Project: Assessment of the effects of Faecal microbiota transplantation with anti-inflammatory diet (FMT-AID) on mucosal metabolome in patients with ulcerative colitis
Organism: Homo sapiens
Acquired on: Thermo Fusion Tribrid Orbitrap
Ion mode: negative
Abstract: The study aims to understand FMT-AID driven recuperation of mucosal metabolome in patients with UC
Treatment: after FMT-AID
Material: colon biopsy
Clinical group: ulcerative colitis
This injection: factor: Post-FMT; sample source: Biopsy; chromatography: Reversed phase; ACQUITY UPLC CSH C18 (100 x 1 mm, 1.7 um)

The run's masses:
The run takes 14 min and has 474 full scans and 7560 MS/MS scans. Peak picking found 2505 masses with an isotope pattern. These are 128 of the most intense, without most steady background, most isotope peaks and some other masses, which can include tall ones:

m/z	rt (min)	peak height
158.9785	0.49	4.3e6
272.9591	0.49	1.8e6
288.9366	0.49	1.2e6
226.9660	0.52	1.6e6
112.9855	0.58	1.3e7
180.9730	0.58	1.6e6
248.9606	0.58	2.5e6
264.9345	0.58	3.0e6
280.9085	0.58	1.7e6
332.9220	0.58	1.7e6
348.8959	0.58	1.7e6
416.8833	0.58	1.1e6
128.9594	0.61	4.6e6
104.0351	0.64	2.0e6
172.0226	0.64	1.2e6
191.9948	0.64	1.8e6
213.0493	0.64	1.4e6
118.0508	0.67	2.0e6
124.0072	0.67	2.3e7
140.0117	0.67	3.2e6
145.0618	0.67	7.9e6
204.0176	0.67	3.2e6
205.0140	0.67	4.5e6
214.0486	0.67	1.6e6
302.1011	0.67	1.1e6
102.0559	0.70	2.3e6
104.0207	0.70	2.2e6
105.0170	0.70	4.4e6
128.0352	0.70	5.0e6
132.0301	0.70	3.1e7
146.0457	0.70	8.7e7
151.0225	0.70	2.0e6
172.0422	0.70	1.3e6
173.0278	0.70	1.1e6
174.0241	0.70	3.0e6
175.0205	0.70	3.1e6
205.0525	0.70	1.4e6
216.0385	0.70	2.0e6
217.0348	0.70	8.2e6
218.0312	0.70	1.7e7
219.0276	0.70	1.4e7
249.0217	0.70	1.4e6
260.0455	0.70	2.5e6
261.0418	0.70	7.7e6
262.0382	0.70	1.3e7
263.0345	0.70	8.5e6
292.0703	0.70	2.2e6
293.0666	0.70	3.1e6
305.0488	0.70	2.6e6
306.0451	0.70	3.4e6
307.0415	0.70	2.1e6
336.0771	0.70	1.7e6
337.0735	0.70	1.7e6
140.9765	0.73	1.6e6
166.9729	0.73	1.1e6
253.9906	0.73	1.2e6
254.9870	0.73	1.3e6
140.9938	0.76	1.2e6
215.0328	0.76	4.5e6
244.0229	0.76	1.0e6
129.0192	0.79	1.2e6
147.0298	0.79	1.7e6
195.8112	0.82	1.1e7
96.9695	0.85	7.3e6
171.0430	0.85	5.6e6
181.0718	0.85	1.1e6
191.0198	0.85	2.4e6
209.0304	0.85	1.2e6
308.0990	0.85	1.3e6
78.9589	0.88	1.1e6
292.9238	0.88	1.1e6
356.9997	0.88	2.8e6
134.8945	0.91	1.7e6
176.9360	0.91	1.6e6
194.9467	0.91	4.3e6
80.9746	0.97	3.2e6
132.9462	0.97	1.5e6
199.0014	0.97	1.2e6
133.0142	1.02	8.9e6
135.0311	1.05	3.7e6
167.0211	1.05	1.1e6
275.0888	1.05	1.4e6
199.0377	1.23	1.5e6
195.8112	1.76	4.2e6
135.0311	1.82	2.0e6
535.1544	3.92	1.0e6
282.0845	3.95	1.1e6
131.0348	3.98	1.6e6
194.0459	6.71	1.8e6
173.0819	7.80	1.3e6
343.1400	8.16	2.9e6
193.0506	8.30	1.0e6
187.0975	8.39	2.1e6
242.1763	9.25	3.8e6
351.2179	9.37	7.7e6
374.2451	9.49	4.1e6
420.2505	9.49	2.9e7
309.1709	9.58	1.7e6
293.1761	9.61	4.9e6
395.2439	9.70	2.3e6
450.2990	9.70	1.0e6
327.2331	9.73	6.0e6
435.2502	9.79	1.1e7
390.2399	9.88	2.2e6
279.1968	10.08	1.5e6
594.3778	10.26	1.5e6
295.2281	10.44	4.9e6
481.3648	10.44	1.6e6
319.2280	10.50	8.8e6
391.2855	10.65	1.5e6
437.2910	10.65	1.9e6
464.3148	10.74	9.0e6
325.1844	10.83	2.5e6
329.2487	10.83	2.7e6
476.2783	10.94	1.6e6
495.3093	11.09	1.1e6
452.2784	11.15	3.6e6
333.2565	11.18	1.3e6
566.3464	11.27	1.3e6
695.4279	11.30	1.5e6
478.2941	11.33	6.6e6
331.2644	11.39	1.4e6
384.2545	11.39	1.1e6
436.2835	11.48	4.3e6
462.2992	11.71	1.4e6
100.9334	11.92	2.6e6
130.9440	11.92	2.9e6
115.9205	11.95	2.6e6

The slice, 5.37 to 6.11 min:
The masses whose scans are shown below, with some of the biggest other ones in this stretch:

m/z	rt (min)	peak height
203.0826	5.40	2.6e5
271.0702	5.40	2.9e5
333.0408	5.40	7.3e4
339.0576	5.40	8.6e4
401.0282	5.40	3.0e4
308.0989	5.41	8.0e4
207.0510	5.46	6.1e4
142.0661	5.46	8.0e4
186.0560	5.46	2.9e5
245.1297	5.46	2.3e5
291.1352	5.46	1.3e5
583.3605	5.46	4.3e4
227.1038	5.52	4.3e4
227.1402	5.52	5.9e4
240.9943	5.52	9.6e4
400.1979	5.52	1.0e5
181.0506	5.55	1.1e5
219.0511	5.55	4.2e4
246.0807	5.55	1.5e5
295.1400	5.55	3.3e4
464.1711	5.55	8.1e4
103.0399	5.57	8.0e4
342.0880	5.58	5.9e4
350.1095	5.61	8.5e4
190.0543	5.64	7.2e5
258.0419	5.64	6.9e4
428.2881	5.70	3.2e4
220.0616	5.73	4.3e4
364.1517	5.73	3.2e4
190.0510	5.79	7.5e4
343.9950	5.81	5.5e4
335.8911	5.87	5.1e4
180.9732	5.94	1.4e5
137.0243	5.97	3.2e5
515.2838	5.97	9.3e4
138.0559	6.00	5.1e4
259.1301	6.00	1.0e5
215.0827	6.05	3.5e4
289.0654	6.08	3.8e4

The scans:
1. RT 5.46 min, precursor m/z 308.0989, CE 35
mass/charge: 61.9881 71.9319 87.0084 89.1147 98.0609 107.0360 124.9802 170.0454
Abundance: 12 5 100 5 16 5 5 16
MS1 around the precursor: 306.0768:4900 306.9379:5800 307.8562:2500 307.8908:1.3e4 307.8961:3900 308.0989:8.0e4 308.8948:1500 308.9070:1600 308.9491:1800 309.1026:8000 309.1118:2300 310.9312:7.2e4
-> The ion is C11H18NO9-. (p = 1.00). Likely class: Organooxygen compounds.
Assigned peaks: m/z 170.0454 C7H8NO4- (loss of C4H10O5); m/z 98.0609 C5H8NO-; m/z 87.0084 C3H3O3-

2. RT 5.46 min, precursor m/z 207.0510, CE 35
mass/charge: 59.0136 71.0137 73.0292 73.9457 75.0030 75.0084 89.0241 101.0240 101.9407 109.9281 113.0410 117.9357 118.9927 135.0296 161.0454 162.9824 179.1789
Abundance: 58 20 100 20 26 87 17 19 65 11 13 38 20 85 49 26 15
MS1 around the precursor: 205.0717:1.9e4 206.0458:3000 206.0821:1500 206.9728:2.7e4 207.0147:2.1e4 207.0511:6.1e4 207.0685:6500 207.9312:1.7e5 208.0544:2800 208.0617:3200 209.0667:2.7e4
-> The ion is C7H11O7-. (p = 0.99).
Assigned peaks: m/z 161.0454 C6H9O5- (loss of CH2O2); m/z 135.0296 C4H7O5- (loss of C3H4O2); m/z 101.0240 C4H5O3- (loss of C3H6O4); m/z 89.0241 C3H5O3- (loss of C4H6O4); m/z 75.0084 C2H3O3- (loss of C5H8O4); m/z 73.0292 C3H5O2- (loss of C4H6O5); m/z 71.0137 C3H3O2- (loss of C4H8O5); m/z 59.0136 C2H3O2- (loss of C5H8O5)

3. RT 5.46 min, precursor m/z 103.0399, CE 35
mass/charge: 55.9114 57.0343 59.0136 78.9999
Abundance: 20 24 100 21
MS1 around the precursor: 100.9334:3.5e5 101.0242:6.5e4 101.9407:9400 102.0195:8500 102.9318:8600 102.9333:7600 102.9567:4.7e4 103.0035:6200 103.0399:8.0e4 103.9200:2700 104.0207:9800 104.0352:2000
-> The ion is C4H7O3-. (p = 0.99).
Assigned peaks: m/z 59.0136 C2H3O2- (loss of C2H4O); m/z 57.0343 C3H5O- (loss of CH2O2)

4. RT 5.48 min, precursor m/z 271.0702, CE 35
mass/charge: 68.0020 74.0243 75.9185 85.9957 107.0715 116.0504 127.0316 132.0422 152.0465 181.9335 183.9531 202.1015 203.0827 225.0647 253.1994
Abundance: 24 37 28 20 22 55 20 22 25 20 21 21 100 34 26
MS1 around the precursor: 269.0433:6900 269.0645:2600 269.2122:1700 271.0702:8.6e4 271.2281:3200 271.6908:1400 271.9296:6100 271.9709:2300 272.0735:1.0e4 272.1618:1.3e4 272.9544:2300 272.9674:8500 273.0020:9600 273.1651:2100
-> The ion is C12H12N2NaO4-. This ion alone may not settle the call. (p = 0.90).
Assigned peaks: m/z 225.0647 C11H10N2NaO2- (loss of CH2O2); m/z 203.0827 C11H11N2O2- (loss of CHNaO2); m/z 132.0422 C6H7NNaO- (loss of C6H5NO3); m/z 116.0504 C8H6N- (loss of C4H6NNaO4); m/z 74.0243 C2H4NO2- (loss of C10H8NNaO2); m/z 68.0020 C2N2O-•

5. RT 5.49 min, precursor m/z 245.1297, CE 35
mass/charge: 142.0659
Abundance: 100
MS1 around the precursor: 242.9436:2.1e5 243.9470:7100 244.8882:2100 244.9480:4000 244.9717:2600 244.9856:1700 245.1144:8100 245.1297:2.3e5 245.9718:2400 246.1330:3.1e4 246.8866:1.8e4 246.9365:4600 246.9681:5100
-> Best ion formula, uncertain: C14H17N2O2-. (p = 0.81).
Assigned peaks: m/z 142.0659 C10H8N- (loss of C4H9NO2)

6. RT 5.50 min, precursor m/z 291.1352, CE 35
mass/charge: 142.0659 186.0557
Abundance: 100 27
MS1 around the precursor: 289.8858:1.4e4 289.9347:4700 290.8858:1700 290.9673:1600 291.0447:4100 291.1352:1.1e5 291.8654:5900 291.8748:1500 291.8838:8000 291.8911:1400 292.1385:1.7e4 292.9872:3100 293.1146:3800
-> Best ion formula, uncertain: C15H19N2O4-. (p = 0.74).
Assigned peaks: m/z 186.0557 C11H8NO2- (loss of C4H11NO2); m/z 142.0659 C10H8N- (loss of C5H11NO4)

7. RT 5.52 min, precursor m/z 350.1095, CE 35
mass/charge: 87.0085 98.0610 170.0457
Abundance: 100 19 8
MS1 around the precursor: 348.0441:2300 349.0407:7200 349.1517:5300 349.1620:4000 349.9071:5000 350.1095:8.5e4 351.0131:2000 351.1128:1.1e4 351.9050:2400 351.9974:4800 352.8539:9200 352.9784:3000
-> Likely formula C13H21NO10 ([M-H]-, ion C13H20NO10-). (p = 0.94). Likely class: Organooxygen compounds.
Ranked candidates for C13H21NO10 [M-H]-: N-Acetyl-9-O-acetylneuraminic acid, CC(=O)NC1C(O)CC(O)(C(=O)O)OC1C(O)C(O)COC(C)=O (0.47); 7-O-Acetyl-N-acetylneuraminic acid, CC(=O)NC1C(O)CC(O)(C(=O)O)OC1C(OC(C)=O)C(O)CO (0.10); CC(=O)NC(C(O)CC(=O)C(=O)O)C(O)C(O)C(O)COC(C)=O (0.05); CC(=O)NC1C(O)CC(O)(C(=O)O)OC1C(O)C(CO)OC(C)=O (0.04); CC(=O)NC1C(OC(C)=O)CC(O)(C(=O)O)OC1C(O)C(O)CO (0.03); other (0.31)
Assigned peaks: m/z 170.0457 C7H8NO4- (loss of C6H12O6); m/z 98.0610 C5H8NO-; m/z 87.0085 C3H3O3-

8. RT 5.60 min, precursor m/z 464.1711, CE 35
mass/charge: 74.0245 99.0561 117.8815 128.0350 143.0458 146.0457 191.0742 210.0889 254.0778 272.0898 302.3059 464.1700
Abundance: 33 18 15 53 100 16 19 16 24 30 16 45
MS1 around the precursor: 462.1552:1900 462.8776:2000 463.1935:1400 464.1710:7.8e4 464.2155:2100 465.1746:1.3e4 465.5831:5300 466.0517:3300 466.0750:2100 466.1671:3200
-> Likely formula C18H31N3O9S ([M-H]-, ion C18H30N3O9S-). (p = 0.94). Likely class: Carboxylic acids and derivatives.
Assigned peaks: m/z 464.1700 precursor; m/z 272.0898 C12H16O7-•; m/z 254.0778 C10H12N3O5-; m/z 210.0889 C9H12N3O3-; m/z 191.0742 C8H15O3S-; m/z 146.0457 C5H8NO4-; m/z 143.0458 C5H7N2O3-; m/z 128.0350 C5H6NO3-; m/z 99.0561 C4H7N2O-; m/z 74.0245 C2H4NO2-

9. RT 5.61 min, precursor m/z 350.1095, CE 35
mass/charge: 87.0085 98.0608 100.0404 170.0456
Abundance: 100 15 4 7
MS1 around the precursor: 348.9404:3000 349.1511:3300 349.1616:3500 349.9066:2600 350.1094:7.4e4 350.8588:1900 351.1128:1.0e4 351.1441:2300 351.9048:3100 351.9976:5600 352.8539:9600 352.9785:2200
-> Likely formula C13H21NO10 ([M-H]-, ion C13H20NO10-). (p = 0.96). Likely class: Organooxygen compounds.
Ranked candidates for C13H21NO10 [M-H]-: N-Acetyl-9-O-acetylneuraminic acid, CC(=O)NC1C(O)CC(O)(C(=O)O)OC1C(O)C(O)COC(C)=O (0.47); 7-O-Acetyl-N-acetylneuraminic acid, CC(=O)NC1C(O)CC(O)(C(=O)O)OC1C(OC(C)=O)C(O)CO (0.10); CC(=O)NC(C(O)CC(=O)C(=O)O)C(O)C(O)C(O)COC(C)=O (0.05); CC(=O)NC1C(O)CC(O)(C(=O)O)OC1C(O)C(CO)OC(C)=O (0.04); CC(=O)NC1C(OC(C)=O)CC(O)(C(=O)O)OC1C(O)C(O)CO (0.03); other (0.31)
Assigned peaks: m/z 170.0456 C7H8NO4- (loss of C6H12O6); m/z 100.0404 C4H6NO2-; m/z 98.0608 C5H8NO-; m/z 87.0085 C3H3O3-

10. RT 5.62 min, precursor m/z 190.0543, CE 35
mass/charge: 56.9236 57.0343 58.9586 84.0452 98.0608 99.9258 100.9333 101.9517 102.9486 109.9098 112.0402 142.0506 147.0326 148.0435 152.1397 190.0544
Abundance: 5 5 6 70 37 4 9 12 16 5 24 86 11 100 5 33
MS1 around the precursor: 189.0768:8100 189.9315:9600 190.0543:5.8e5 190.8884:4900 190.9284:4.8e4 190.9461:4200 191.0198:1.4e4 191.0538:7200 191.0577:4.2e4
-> N-acetyl-dl-methionine, C7H13NO3S, [M-H]-, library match (level 2). SMILES CSCCC(N=C(C)O)C(=O)O. Class: Organic acids and derivatives / Carboxylic acids and derivatives.
Assigned peaks: m/z 190.0544 precursor; m/z 148.0435 C5H10NO2S- (loss of C2H2O); m/z 142.0506 C6H8NO3- (loss of CH4S); m/z 112.0402 C5H6NO2- (loss of C2H6OS); m/z 98.0608 C5H8NO- (loss of C2H4O2S); m/z 84.0452 C4H6NO- (loss of C3H6O2S); m/z 57.0343 C3H5O- (loss of C4H7NO2S)

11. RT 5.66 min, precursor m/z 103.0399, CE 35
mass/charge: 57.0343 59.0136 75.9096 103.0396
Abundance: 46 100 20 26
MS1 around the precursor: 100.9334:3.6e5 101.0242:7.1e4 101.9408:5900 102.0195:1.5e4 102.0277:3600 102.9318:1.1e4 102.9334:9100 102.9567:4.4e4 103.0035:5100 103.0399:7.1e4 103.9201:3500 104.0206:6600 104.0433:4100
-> The ion is C4H7O3-. (p = 0.99).
Assigned peaks: m/z 103.0396 precursor; m/z 59.0136 C2H3O2- (loss of C2H4O); m/z 57.0343 C3H5O- (loss of CH2O2)

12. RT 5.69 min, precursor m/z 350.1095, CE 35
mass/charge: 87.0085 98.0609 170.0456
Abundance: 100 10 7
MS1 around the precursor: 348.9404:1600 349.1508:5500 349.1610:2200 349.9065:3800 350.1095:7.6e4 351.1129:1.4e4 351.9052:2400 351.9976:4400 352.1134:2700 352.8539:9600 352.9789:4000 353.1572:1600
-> Likely formula C13H21NO10 ([M-H]-, ion C13H20NO10-). (p = 0.96). Likely class: Organooxygen compounds.
Ranked candidates for C13H21NO10 [M-H]-: N-Acetyl-9-O-acetylneuraminic acid, CC(=O)NC1C(O)CC(O)(C(=O)O)OC1C(O)C(O)COC(C)=O (0.47); 7-O-Acetyl-N-acetylneuraminic acid, CC(=O)NC1C(O)CC(O)(C(=O)O)OC1C(OC(C)=O)C(O)CO (0.10); CC(=O)NC(C(O)CC(=O)C(=O)O)C(O)C(O)C(O)COC(C)=O (0.05); CC(=O)NC1C(O)CC(O)(C(=O)O)OC1C(O)C(CO)OC(C)=O (0.04); CC(=O)NC1C(OC(C)=O)CC(O)(C(=O)O)OC1C(O)C(O)CO (0.03); other (0.31)
Assigned peaks: m/z 170.0456 C7H8NO4- (loss of C6H12O6); m/z 98.0609 C5H8NO-; m/z 87.0085 C3H3O3-

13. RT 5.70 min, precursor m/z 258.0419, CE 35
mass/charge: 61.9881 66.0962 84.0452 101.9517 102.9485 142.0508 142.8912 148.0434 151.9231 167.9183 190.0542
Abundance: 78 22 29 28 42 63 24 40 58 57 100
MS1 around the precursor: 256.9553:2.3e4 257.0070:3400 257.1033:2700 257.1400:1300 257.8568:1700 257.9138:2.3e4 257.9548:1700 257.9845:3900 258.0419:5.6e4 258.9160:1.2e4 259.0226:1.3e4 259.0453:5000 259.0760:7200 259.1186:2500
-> Comes out with scan 10, and the two masses fit one molecule, C7H13NO3S, as [M-H]- there and [M-H+HCOONa]- here. The ion is then C8H13NNaO5S-.
Assigned peaks: m/z 190.0542 C7H12NO3S- (loss of CHNaO2); m/z 148.0434 C5H10NO2S- (loss of C3H3NaO3); m/z 142.0508 C6H8NO3- (loss of C2H5NaO2S); m/z 84.0452 C4H6NO- (loss of C4H7NaO4S)

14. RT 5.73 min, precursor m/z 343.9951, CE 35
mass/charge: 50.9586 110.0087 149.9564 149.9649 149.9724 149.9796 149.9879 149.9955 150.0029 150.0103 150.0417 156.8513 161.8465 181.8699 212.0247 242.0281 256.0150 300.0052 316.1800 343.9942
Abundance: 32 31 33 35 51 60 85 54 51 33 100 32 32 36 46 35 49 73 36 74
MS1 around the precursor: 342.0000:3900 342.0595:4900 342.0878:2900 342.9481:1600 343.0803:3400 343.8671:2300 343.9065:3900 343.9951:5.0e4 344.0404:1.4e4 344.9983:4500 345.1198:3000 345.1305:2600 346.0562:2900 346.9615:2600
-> Reads as inorganic or metal-containing ion. This scan alone may not settle the call. (p = 0.78)

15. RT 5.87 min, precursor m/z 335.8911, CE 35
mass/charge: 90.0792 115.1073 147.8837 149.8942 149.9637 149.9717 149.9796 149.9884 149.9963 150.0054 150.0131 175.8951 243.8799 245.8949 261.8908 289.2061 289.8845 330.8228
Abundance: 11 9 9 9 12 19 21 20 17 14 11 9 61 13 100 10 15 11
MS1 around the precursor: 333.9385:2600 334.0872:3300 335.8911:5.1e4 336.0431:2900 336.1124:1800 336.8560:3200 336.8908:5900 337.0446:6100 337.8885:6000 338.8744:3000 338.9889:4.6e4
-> Reads as inorganic or metal-containing ion. (p = 0.80)

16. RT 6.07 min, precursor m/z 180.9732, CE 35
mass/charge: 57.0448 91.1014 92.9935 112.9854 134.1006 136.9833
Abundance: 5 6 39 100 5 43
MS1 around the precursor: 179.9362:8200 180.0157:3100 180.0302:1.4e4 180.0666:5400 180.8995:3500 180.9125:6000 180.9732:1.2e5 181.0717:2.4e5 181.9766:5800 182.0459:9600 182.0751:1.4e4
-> Best ion formula, uncertain: C3HF3NaO4-. This ion alone may not settle the call. (p = 0.88) The spectrum may be mixed.
Assigned peaks: m/z 136.9833 C2HF3NaO2- (loss of CO2); m/z 112.9854 C2F3O2- (loss of CHNaO2)

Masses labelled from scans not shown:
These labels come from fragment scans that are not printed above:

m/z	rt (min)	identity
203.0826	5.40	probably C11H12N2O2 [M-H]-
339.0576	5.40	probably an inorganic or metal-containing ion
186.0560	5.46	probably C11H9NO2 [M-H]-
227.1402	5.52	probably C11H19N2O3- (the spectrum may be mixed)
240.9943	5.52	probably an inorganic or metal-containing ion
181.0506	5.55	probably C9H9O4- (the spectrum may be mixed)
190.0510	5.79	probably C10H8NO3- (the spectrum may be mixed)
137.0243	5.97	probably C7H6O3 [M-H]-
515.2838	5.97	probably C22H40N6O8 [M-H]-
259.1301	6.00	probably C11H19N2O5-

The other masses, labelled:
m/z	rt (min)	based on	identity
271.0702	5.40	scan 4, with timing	probably [M-H+HCOONa]- of the molecule that gives 203.0826 (C11H12N2O2)
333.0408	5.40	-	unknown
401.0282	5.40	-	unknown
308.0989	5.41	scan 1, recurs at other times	C11H18NO9- (perhaps background, or a peak's tail)
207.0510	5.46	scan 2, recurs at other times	C7H11O7- (perhaps background, or a peak's tail)
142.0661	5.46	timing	probably an in-source fragment of the molecule that gives 245.1297 (tentatively C14H17N2O2-)
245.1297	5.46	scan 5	tentatively C14H17N2O2-
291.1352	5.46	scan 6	tentatively C15H19N2O4-
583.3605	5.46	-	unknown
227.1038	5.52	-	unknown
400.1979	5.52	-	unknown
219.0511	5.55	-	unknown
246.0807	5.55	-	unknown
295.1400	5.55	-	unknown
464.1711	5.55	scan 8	probably C18H31N3O9S [M-H]-
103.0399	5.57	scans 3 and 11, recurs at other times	C4H7O3- (perhaps background, or a peak's tail)
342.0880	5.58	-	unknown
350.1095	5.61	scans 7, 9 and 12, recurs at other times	probably C13H21NO10 [M-H]- (perhaps background, or a peak's tail)
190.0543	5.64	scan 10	putatively N-acetyl-dl-methionine, C7H13NO3S [M-H]-
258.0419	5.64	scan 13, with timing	probably [M-H+HCOONa]- of the molecule that gives 190.0543 (putatively N-acetyl-dl-methionine)
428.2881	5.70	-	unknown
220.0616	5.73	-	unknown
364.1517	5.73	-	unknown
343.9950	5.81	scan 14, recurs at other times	probably an inorganic or metal-containing ion (perhaps background, or a peak's tail)
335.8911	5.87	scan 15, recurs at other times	probably an inorganic or metal-containing ion (perhaps background, or a peak's tail)
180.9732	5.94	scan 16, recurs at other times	tentatively C3HF3NaO4- (the spectrum may be mixed) (perhaps background, or a peak's tail)
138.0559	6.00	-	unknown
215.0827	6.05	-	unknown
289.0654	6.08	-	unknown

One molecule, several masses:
- At 5.40 min, 2 masses probably come from one molecule, C11H12N2O2: 203.0826 [M-H]- and 271.0702 [M-H+HCOONa]-.
- At 5.64 min, 2 masses probably come from one molecule, putatively N-acetyl-dl-methionine (C7H13NO3S): 190.0543 [M-H]- and 258.0419 [M-H+HCOONa]-.